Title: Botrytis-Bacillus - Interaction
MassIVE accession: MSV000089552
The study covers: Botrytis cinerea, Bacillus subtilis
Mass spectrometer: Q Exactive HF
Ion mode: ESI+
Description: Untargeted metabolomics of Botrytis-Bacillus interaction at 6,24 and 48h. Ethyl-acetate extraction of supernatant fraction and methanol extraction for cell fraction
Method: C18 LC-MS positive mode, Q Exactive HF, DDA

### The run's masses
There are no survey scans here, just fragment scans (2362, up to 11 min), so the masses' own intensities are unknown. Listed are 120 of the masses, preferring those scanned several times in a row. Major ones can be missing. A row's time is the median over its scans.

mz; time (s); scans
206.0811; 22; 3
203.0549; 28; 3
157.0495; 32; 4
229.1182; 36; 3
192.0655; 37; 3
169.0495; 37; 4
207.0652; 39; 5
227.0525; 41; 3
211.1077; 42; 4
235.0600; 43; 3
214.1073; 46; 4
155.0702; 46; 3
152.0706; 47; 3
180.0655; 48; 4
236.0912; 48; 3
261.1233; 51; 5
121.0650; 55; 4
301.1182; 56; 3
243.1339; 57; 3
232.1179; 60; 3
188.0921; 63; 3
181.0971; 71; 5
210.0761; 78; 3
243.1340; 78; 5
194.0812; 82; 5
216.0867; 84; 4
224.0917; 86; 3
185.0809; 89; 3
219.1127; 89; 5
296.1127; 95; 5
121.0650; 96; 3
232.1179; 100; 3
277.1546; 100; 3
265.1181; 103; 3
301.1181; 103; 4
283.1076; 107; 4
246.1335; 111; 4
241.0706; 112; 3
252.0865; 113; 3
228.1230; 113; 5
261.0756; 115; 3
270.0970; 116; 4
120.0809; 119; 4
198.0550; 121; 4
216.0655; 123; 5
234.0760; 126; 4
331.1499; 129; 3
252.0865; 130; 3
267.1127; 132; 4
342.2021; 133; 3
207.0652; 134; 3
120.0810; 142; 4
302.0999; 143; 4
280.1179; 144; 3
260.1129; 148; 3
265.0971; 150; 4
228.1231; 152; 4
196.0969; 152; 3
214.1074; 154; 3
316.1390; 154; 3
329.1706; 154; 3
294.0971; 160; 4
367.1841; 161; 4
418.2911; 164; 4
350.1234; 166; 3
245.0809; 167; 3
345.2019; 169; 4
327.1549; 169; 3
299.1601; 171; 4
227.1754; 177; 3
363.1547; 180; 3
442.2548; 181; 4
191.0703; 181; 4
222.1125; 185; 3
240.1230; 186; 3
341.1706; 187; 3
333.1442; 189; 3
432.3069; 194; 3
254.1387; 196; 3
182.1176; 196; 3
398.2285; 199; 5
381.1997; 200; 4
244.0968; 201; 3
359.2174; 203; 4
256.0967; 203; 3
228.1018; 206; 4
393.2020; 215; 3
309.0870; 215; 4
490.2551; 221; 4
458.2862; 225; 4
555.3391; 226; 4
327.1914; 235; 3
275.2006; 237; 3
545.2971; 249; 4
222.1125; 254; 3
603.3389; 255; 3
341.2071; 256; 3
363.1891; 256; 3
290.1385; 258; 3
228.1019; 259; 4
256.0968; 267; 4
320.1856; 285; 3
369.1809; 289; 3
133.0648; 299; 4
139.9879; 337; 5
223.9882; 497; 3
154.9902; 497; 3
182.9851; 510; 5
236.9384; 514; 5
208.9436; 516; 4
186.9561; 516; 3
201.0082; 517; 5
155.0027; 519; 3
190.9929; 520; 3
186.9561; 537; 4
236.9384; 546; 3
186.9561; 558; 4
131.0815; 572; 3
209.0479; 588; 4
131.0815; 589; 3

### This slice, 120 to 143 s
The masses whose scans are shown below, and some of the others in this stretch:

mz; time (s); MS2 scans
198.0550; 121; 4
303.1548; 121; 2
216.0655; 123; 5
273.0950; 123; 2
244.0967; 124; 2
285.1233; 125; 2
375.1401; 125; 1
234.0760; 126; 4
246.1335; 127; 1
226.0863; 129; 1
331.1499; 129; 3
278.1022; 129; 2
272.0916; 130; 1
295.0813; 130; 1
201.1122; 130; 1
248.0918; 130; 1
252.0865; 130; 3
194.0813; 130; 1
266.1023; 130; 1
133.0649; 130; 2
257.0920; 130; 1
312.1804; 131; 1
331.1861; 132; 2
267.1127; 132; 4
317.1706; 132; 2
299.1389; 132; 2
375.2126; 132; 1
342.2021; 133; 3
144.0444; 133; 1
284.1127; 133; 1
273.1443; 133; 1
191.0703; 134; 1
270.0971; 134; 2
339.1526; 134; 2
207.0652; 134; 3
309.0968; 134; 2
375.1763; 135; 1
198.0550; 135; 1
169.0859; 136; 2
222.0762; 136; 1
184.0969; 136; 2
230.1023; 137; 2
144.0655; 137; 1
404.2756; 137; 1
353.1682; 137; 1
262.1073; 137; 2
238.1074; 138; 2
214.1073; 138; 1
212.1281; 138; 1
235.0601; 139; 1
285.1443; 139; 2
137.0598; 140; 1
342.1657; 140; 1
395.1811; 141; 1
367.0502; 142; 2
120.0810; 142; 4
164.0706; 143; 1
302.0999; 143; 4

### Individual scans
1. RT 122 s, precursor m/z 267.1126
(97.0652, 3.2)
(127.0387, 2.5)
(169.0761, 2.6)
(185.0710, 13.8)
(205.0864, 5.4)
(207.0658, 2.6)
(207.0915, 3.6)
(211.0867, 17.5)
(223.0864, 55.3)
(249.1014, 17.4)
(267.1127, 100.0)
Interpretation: C16H15N2O2+; most likely C16H14N2O2 as [M+H]+. No structure assigned.
Candidates for C16H14N2O2 [M+H]+, with the chance of each: O=CCCCC(=O)c1nccc2c1[nH]c1ccccc12 (in silico) (11%); CC(=O)CCC(=O)c1nccc2c1[nH]c1ccccc12 (in silico) (5%); other (84%)
Peak formulas, by exact mass: m/z 97.0652 C6H9O+; m/z 169.0761 C11H9N2+; m/z 185.0710 C11H9N2O+; m/z 207.0915 C14H11N2+; m/z 211.0867 C13H11N2O+; m/z 223.0864 C14H11N2O+; m/z 267.1127 C16H15N2O2+ (precursor)

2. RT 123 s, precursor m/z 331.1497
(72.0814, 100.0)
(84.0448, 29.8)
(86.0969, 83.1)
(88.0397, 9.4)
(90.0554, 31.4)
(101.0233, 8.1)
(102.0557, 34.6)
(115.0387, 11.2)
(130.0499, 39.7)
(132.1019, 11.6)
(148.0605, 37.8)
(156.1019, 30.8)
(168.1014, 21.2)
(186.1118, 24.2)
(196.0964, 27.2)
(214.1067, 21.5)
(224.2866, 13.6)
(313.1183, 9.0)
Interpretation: C14H23N2O7+; most likely C14H22N2O7 as [M+H]+. No structure assigned.
Peak formulas, by exact mass: m/z 72.0814 C4H10N+; m/z 84.0448 C4H6NO+; m/z 86.0969 C5H12N+; m/z 88.0397 C3H6NO2+; m/z 90.0554 C3H8NO2+; m/z 101.0233 C4H5O3+; m/z 102.0557 C4H8NO2+; m/z 115.0387 C5H7O3+; m/z 130.0499 C5H8NO3+; m/z 132.1019 C6H14NO2+; m/z 148.0605 C5H10NO4+; m/z 156.1019 C8H14NO2+; m/z 168.1014 C9H14NO2+; m/z 196.0964 C10H14NO3+

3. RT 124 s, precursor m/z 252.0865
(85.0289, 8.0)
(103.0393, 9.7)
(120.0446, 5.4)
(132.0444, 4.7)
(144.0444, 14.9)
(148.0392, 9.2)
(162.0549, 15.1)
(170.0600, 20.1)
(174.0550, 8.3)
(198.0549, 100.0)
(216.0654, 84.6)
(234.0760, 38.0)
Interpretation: Composition C12H14NO5+; not identified further.
Candidates for C12H15NO6 [M+H-H2O]+, with the chance of each: 2-(2,3,4,5-tetrahydroxypent-1-enylamino)benzoic acid, O=C(O)c1ccccc1NC=C(O)C(O)C(O)CO (47%); other (53%)
Peak formulas, by exact mass: m/z 85.0289 C4H5O2+; m/z 103.0393 C4H7O3+; m/z 120.0446 C7H6NO+; m/z 132.0444 C8H6NO+; m/z 144.0444 C9H6NO+; m/z 148.0392 C8H6NO2+; m/z 162.0549 C9H8NO2+; m/z 170.0600 C11H8NO+; m/z 174.0550 C10H8NO2+; m/z 198.0549 C12H8NO2+; m/z 216.0654 C12H10NO3+; m/z 234.0760 C12H12NO4+

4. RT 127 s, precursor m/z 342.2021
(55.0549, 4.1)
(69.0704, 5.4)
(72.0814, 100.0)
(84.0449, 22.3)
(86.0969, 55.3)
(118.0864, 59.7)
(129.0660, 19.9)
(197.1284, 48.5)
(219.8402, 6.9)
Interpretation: Composition C16H28N3O5+; not identified further.
Candidates, with the chance of each: Glu-Ile-Val, CCC(C)C(NC(=O)C(N)CCC(=O)O)C(=O)NC(C(=O)O)C(C)C as [M+H-H2O]+ (11%); CCC(C)C(NC(=O)C1CCC(=O)N1)C(=O)NC(C(=O)O)C(C)C as [M+H]+ (in silico) (9%); other (80%)
Peak formulas, by exact mass: m/z 55.0549 C4H7+; m/z 69.0704 C5H9+; m/z 72.0814 C4H10N+; m/z 84.0449 C4H6NO+; m/z 86.0969 C5H12N+; m/z 118.0864 C5H12NO2+; m/z 129.0660 C5H9N2O2+; m/z 197.1284 C10H17N2O2+

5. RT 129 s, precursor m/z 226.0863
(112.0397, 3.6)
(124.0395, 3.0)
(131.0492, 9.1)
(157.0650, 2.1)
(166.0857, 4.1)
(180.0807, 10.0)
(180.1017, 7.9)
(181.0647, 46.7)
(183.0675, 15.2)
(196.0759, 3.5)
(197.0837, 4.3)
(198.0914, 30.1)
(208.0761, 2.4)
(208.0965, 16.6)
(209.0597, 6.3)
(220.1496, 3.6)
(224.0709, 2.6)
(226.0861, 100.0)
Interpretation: Composition C14H12NO2+; not identified further.
Peak formulas, by exact mass: m/z 112.0397 C5H6NO2+; m/z 124.0395 C6H6NO2+; m/z 131.0492 C9H7O+; m/z 157.0650 C11H9O+; m/z 180.0807 C13H10N+; m/z 181.0647 C13H9O+; m/z 196.0759 C13H10NO+; m/z 198.0914 C13H12NO+; m/z 208.0761 C14H10NO+; m/z 209.0597 C14H9O2+; m/z 226.0861 C14H12NO2+ (precursor)

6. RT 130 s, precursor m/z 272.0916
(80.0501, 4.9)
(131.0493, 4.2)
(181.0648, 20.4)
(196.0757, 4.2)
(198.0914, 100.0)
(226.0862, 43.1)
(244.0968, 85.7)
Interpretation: Composition C15H14NO4+; not identified further.
Candidates for C15H13NO4 [M+H]+, with the chance of each: O=Cc1ccc2n1C(Cc1ccc(O)cc1)C(=O)OC2 (10%); other (90%)
Peak formulas, by exact mass: m/z 80.0501 C5H6N+; m/z 131.0493 C9H7O+; m/z 181.0648 C13H9O+; m/z 196.0757 C13H10NO+; m/z 198.0914 C13H12NO+; m/z 226.0862 C14H12NO2+; m/z 244.0968 C14H14NO3+

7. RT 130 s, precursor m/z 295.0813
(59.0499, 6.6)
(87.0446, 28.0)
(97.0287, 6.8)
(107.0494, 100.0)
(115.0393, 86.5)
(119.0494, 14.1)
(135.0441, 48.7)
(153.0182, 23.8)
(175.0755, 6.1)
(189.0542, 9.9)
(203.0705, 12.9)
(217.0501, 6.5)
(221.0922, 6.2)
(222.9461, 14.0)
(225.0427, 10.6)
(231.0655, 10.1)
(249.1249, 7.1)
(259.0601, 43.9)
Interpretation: Composition C14H15O7+; not identified further.
Peak formulas, by exact mass: m/z 59.0499 C3H7O+; m/z 87.0446 C4H7O2+; m/z 97.0287 C5H5O2+; m/z 107.0494 C7H7O+; m/z 115.0393 C5H7O3+; m/z 119.0494 C8H7O+; m/z 135.0441 C8H7O2+; m/z 153.0182 C7H5O4+; m/z 175.0755 C11H11O2+; m/z 189.0542 C11H9O3+; m/z 203.0705 C12H11O3+; m/z 217.0501 C12H9O4+; m/z 231.0655 C13H11O4+; m/z 259.0601 C14H11O5+

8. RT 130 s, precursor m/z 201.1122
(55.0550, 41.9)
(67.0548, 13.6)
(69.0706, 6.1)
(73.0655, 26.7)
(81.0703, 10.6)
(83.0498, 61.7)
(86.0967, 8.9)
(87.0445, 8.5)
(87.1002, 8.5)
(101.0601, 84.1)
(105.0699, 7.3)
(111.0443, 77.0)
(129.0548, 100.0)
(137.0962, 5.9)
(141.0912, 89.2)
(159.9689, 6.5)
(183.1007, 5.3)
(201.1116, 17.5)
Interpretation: Composition C10H17O4+; not identified further.
Peak formulas, by exact mass: m/z 55.0550 C4H7+; m/z 67.0548 C5H7+; m/z 69.0706 C5H9+; m/z 73.0655 C4H9O+; m/z 81.0703 C6H9+; m/z 83.0498 C5H7O+; m/z 87.0445 C4H7O2+; m/z 101.0601 C5H9O2+; m/z 105.0699 C8H9+; m/z 111.0443 C6H7O2+; m/z 129.0548 C6H9O3+; m/z 137.0962 C9H13O+; m/z 141.0912 C8H13O2+; m/z 201.1116 C10H17O4+ (precursor)

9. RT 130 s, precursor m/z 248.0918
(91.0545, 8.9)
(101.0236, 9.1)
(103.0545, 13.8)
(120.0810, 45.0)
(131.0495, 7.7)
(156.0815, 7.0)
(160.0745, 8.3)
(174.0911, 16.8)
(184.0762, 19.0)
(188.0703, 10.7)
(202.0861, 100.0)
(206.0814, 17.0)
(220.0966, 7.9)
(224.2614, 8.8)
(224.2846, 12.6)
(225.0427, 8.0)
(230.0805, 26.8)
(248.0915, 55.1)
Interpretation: Composition C13H14NO4+; not identified further.
Peak formulas, by exact mass: m/z 91.0545 C7H7+; m/z 101.0236 C4H5O3+; m/z 103.0545 C8H7+; m/z 120.0810 C8H10N+; m/z 131.0495 C9H7O+; m/z 156.0815 C11H10N+; m/z 174.0911 C11H12NO+; m/z 184.0762 C12H10NO+; m/z 188.0703 C11H10NO2+; m/z 202.0861 C12H12NO2+; m/z 206.0814 C11H12NO3+; m/z 220.0966 C12H14NO3+; m/z 248.0915 C13H14NO4+ (precursor)

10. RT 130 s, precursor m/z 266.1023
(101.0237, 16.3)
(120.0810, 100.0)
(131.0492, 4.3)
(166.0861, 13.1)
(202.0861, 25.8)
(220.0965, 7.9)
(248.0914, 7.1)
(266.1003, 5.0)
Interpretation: Likely N-succinyl-phenylalanine, O=C(O)CCC(=O)NC(Cc1ccccc1)C(=O)O (C13H15NO5, [M+H]+).
Candidates for C13H15NO5 [M+H]+, with the chance of each: N-succinyl-phenylalanine, O=C(O)CCC(=O)NC(Cc1ccccc1)C(=O)O (74%); other (26%)
Peak formulas, by exact mass: m/z 101.0237 C4H5O3+ from *C(=O)CCC(=O)O; m/z 120.0810 C8H10N+ phenylalanine immonium; m/z 131.0492 C9H7O+; m/z 166.0861 C9H12NO2+ from *NC(Cc1ccccc1)C(=O)O; m/z 202.0861 C12H12NO2+; m/z 220.0965 C12H14NO3+; m/z 248.0914 C13H14NO4+; m/z 266.1003 C13H16NO5+ (precursor)

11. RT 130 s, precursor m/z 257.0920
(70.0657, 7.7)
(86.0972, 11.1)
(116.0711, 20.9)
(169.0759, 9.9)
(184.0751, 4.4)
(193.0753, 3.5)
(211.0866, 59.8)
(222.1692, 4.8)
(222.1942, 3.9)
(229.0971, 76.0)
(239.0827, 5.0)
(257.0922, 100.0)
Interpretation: Composition C14H13N2O3+; not identified further.
Peak formulas, by exact mass: m/z 70.0657 C4H8N+; m/z 169.0759 C11H9N2+; m/z 211.0866 C13H11N2O+; m/z 229.0971 C13H13N2O2+; m/z 239.0827 C14H11N2O2+; m/z 257.0922 C14H13N2O3+ (precursor)

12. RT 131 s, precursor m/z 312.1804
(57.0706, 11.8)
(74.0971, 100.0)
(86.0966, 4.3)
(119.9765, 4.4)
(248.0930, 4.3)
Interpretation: Ion formula probably C16H26NO5+.
Peak formulas, by exact mass: m/z 57.0706 C4H9+; m/z 74.0971 C4H12N+; m/z 86.0966 C5H12N+

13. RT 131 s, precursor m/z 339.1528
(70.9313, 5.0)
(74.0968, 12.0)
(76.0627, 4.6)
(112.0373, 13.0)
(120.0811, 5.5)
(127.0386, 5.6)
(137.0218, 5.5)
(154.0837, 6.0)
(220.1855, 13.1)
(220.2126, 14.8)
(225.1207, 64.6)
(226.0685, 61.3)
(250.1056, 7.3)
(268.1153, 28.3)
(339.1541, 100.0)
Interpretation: C14H24N2NaO6+; most likely C14H24N2O6 as [M+Na]+. No structure assigned. Class: Carboxylic acids and derivatives.
Candidates for C14H24N2O6 [M+Na]+, with the chance of each: CC(C)CC(NC(=O)CCCC(=O)O)C(=O)NC(C)C(=O)O (in silico) (12%); CC(C)CC(NC(=O)C(C)NC(=O)CCCC(=O)O)C(=O)O (in silico) (3%); other (85%)
Peak formulas, by exact mass: m/z 74.0968 C4H12N+; m/z 112.0373 C3H7NNaO2+; m/z 120.0811 C8H10N+; m/z 127.0386 C6H7O3+; m/z 137.0218 C5H6NaO3+; m/z 154.0837 C6H13NNaO2+; m/z 225.1207 C9H18N2NaO3+; m/z 226.0685 C8H13NNaO5+; m/z 250.1056 C11H17NNaO4+; m/z 268.1153 C11H19NNaO5+; m/z 339.1541 C14H24N2NaO6+ (precursor)

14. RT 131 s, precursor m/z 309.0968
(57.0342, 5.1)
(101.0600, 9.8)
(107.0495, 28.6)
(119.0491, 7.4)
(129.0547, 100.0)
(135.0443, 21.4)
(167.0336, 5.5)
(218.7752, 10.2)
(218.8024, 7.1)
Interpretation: Composition C15H17O7+; not identified further.
Peak formulas, by exact mass: m/z 57.0342 C3H5O+; m/z 101.0600 C5H9O2+; m/z 107.0495 C7H7O+; m/z 119.0491 C8H7O+; m/z 129.0547 C6H9O3+; m/z 135.0443 C8H7O2+; m/z 167.0336 C8H7O4+

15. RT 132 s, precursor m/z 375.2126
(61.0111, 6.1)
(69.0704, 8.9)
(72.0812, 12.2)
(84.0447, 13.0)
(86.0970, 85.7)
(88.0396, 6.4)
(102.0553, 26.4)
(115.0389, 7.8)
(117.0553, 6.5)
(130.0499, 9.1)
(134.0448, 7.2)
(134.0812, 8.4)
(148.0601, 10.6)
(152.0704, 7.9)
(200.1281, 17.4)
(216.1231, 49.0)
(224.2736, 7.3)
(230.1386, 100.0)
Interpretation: C17H31N2O7+; most likely C17H30N2O7 as [M+H]+. No structure assigned.
Peak formulas, by exact mass: m/z 69.0704 C5H9+; m/z 72.0812 C4H10N+; m/z 84.0447 C4H6NO+; m/z 86.0970 C5H12N+; m/z 88.0396 C3H6NO2+; m/z 102.0553 C4H8NO2+; m/z 115.0389 C5H7O3+; m/z 117.0553 C5H9O3+; m/z 130.0499 C5H8NO3+; m/z 134.0448 C4H8NO4+; m/z 134.0812 C5H12NO3+; m/z 148.0601 C5H10NO4+; m/z 152.0704 C8H10NO2+; m/z 200.1281 C10H18NO3+; m/z 216.1231 C10H18NO4+; m/z 230.1386 C11H20NO4+

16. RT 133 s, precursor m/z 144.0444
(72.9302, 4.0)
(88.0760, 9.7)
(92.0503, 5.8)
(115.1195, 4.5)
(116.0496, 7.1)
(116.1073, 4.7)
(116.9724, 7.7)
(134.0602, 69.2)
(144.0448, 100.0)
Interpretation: Composition C9H6NO+; not identified further. This ion alone may not settle the call.

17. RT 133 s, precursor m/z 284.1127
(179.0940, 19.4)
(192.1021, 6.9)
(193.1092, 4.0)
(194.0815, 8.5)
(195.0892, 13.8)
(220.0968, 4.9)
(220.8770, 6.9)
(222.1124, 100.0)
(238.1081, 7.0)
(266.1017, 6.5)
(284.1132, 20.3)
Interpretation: Composition C13H18NO6+; not identified further.
Peak formulas, by exact mass: m/z 179.0940 C10H13NO2+•; m/z 192.1021 C11H14NO2+; m/z 194.0815 C10H12NO3+; m/z 195.0892 C10H13NO3+•; m/z 220.0968 C12H14NO3+; m/z 222.1124 C12H16NO3+; m/z 238.1081 C12H16NO4+; m/z 284.1132 C13H18NO6+ (precursor)

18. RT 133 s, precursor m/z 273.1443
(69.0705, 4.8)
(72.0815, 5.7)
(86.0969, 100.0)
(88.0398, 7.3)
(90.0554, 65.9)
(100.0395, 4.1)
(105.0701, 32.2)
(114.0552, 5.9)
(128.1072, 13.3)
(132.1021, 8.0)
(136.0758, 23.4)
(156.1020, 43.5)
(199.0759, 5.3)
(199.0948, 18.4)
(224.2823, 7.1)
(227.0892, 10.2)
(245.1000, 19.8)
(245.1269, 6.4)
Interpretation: C12H21N2O5+; most likely C12H20N2O5 as [M+H]+. No structure assigned. Class: Carboxylic acids and derivatives.
Peak formulas, by exact mass: m/z 69.0705 C5H9+; m/z 72.0815 C4H10N+; m/z 86.0969 C5H12N+; m/z 88.0398 C3H6NO2+; m/z 90.0554 C3H8NO2+; m/z 100.0395 C4H6NO2+; m/z 105.0701 C8H9+; m/z 114.0552 C5H8NO2+; m/z 128.1072 C7H14NO+; m/z 132.1021 C6H14NO2+; m/z 136.0758 C8H10NO+; m/z 156.1020 C8H14NO2+

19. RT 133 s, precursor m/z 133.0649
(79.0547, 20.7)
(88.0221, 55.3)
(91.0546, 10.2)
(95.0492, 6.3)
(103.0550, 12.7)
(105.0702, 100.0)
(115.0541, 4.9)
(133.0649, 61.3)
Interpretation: Composition C9H9O+; not identified further.
Peak formulas, by exact mass: m/z 79.0547 C6H7+; m/z 91.0546 C7H7+; m/z 95.0492 C6H7O+; m/z 103.0550 C8H7+; m/z 105.0702 C8H9+; m/z 115.0541 C9H7+; m/z 133.0649 C9H9O+ (precursor)

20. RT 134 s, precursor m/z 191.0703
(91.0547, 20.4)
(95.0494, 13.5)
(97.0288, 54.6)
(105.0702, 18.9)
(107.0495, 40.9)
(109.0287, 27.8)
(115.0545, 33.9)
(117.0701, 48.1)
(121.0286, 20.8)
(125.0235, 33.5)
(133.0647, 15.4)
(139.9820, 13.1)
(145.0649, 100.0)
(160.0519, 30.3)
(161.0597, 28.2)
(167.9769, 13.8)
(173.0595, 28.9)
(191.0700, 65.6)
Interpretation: Composition C11H11O3+; not identified further.
Peak formulas, by exact mass: m/z 91.0547 C7H7+; m/z 95.0494 C6H7O+; m/z 97.0288 C5H5O2+; m/z 105.0702 C8H9+; m/z 107.0495 C7H7O+; m/z 109.0287 C6H5O2+; m/z 115.0545 C9H7+; m/z 117.0701 C9H9+; m/z 121.0286 C7H5O2+; m/z 125.0235 C6H5O3+; m/z 133.0647 C9H9O+; m/z 145.0649 C10H9O+; m/z 160.0519 C10H8O2+•; m/z 161.0597 C10H9O2+; m/z 173.0595 C11H9O2+; m/z 191.0700 C11H11O3+ (precursor)

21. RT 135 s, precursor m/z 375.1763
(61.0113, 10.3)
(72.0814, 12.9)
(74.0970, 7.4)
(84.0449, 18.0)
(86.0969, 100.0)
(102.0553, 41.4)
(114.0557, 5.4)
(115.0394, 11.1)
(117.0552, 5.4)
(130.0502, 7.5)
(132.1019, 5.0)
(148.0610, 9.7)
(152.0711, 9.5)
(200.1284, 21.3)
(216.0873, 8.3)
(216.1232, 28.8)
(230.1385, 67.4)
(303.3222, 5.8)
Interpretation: Ion formula probably C16H27N2O8+. This spectrum alone may not be enough to confirm it.
Peak formulas, by exact mass: m/z 72.0814 C4H10N+; m/z 74.0970 C4H12N+; m/z 84.0449 C4H6NO+; m/z 86.0969 C5H12N+; m/z 102.0553 C4H8NO2+; m/z 114.0557 C5H8NO2+; m/z 115.0394 C5H7O3+; m/z 117.0552 C5H9O3+; m/z 130.0502 C5H8NO3+; m/z 132.1019 C6H14NO2+; m/z 148.0610 C5H10NO4+; m/z 152.0711 C8H10NO2+; m/z 200.1284 C10H18NO3+; m/z 216.0873 C9H14NO5+; m/z 216.1232 C10H18NO4+; m/z 230.1385 C11H20NO4+

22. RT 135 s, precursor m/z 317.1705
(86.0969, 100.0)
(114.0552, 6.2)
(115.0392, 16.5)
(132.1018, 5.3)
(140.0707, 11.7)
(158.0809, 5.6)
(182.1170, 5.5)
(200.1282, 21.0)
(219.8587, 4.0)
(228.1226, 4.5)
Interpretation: Elutes with scan 13, and together they fit one molecule, C14H24N2O6, as [M+Na]+ there and [M+H]+ here. So this ion is probably C14H25N2O6+.
Peak formulas, by exact mass: m/z 86.0969 C5H12N+; m/z 114.0552 C5H8NO2+; m/z 115.0392 C5H7O3+; m/z 132.1018 C6H14NO2+; m/z 140.0707 C7H10NO2+; m/z 158.0809 C7H12NO3+; m/z 200.1282 C10H18NO3+

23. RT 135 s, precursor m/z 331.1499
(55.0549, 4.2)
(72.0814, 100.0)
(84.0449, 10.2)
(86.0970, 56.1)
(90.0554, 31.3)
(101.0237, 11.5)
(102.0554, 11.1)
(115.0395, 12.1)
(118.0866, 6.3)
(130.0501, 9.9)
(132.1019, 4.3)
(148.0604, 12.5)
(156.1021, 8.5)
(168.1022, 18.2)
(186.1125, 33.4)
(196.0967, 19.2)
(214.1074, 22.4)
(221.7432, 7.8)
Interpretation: C14H23N2O7+; most likely C14H22N2O7 as [M+H]+. No structure assigned.
Peak formulas, by exact mass: m/z 55.0549 C4H7+; m/z 72.0814 C4H10N+; m/z 84.0449 C4H6NO+; m/z 86.0970 C5H12N+; m/z 90.0554 C3H8NO2+; m/z 101.0237 C4H5O3+; m/z 102.0554 C4H8NO2+; m/z 115.0395 C5H7O3+; m/z 118.0866 C5H12NO2+; m/z 130.0501 C5H8NO3+; m/z 132.1019 C6H14NO2+; m/z 148.0604 C5H10NO4+; m/z 156.1021 C8H14NO2+; m/z 168.1022 C9H14NO2+; m/z 186.1125 C9H16NO3+; m/z 196.0967 C10H14NO3+; m/z 214.1074 C10H16NO4+

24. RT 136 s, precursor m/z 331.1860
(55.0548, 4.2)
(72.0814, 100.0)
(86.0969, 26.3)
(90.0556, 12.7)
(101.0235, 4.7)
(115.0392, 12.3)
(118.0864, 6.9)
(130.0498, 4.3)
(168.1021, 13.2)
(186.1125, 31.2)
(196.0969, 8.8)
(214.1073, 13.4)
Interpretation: C15H27N2O6+; most likely C15H26N2O6 as [M+H]+. No structure assigned.
Peak formulas, by exact mass: m/z 55.0548 C4H7+; m/z 72.0814 C4H10N+; m/z 86.0969 C5H12N+; m/z 90.0556 C3H8NO2+; m/z 101.0235 C4H5O3+; m/z 115.0392 C5H7O3+; m/z 118.0864 C5H12NO2+; m/z 130.0498 C5H8NO3+; m/z 168.1021 C9H14NO2+; m/z 186.1125 C9H16NO3+; m/z 196.0969 C10H14NO3+; m/z 214.1073 C10H16NO4+

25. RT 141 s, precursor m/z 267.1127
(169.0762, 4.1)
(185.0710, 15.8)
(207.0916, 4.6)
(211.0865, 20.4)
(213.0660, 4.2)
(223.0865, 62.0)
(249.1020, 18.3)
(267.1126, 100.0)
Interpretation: Composition C16H15N2O2+; not identified further.
Peak formulas, by exact mass: m/z 169.0762 C11H9N2+; m/z 185.0710 C11H9N2O+; m/z 207.0916 C14H11N2+; m/z 211.0865 C13H11N2O+; m/z 213.0660 C12H9N2O2+; m/z 223.0865 C14H11N2O+; m/z 249.1020 C16H13N2O+; m/z 267.1126 C16H15N2O2+ (precursor)

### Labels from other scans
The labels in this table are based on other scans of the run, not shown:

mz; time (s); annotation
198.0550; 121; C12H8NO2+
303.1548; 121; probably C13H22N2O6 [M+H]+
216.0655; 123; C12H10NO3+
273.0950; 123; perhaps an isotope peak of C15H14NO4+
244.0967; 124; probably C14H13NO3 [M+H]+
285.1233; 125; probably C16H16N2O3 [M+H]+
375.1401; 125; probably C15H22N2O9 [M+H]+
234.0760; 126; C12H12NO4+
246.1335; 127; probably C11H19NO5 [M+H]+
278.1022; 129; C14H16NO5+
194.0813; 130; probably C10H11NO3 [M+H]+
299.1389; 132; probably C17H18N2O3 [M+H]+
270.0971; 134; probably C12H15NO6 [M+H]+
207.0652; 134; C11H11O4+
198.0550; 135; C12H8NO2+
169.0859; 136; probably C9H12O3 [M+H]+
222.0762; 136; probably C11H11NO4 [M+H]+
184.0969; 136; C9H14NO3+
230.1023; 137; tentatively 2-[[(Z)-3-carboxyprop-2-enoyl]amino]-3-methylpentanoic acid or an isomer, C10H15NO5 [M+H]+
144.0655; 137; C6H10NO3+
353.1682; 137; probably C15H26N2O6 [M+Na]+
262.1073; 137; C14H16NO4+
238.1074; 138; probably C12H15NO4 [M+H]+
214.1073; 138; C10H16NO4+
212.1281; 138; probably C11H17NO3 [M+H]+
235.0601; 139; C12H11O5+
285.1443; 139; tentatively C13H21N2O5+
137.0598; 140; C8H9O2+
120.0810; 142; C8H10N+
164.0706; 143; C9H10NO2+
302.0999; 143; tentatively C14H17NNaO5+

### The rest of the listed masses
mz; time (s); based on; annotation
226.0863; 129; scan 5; C14H12NO2+
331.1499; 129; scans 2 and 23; probably C14H22N2O7 [M+H]+
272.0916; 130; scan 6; C15H14NO4+
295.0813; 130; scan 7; C14H15O7+
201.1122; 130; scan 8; C10H17O4+
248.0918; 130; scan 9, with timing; probably [M+H-H2O]+ of the molecule that gives 266.1023 (likely N-succinyl-phenylalanine)
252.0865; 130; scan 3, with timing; probably [M+H-H2O]+ of the molecule that gives 270.0971 (C12H15NO6)
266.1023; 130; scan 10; likely N-succinyl-phenylalanine, C13H15NO5 [M+H]+
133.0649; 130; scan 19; C9H9O+
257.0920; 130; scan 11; C14H13N2O3+
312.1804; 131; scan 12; tentatively C16H26NO5+
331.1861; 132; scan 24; probably C15H26N2O6 [M+H]+
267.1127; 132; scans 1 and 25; probably C16H14N2O2 [M+H]+
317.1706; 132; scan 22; probably C14H24N2O6 [M+H]+
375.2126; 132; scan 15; probably C17H30N2O7 [M+H]+
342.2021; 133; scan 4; C16H28N3O5+
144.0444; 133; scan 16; probably C9H6NO+
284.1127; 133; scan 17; C13H18NO6+
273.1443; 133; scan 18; probably C12H20N2O5 [M+H]+
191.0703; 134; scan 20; C11H11O3+
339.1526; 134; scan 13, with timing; probably [M+Na]+ of the molecule that gives 317.1706 (C14H24N2O6)
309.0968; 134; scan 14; C15H17O7+
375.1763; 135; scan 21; tentatively C16H27N2O8+
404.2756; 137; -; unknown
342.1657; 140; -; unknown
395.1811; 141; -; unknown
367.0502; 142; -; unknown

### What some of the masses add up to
- At 130 s, 2 masses probably come from one molecule, likely N-succinyl-phenylalanine (C13H15NO5): 266.1023 [M+H]+ and 248.0918 [M+H-H2O]+.
- At 132 s, 2 masses probably come from one molecule, C14H24N2O6: 317.1706 [M+H]+ and 339.1526 [M+Na]+.
- At 134 s, 2 masses probably come from one molecule, C12H15NO6: 270.0971 [M+H]+ and 252.0865 [M+H-H2O]+.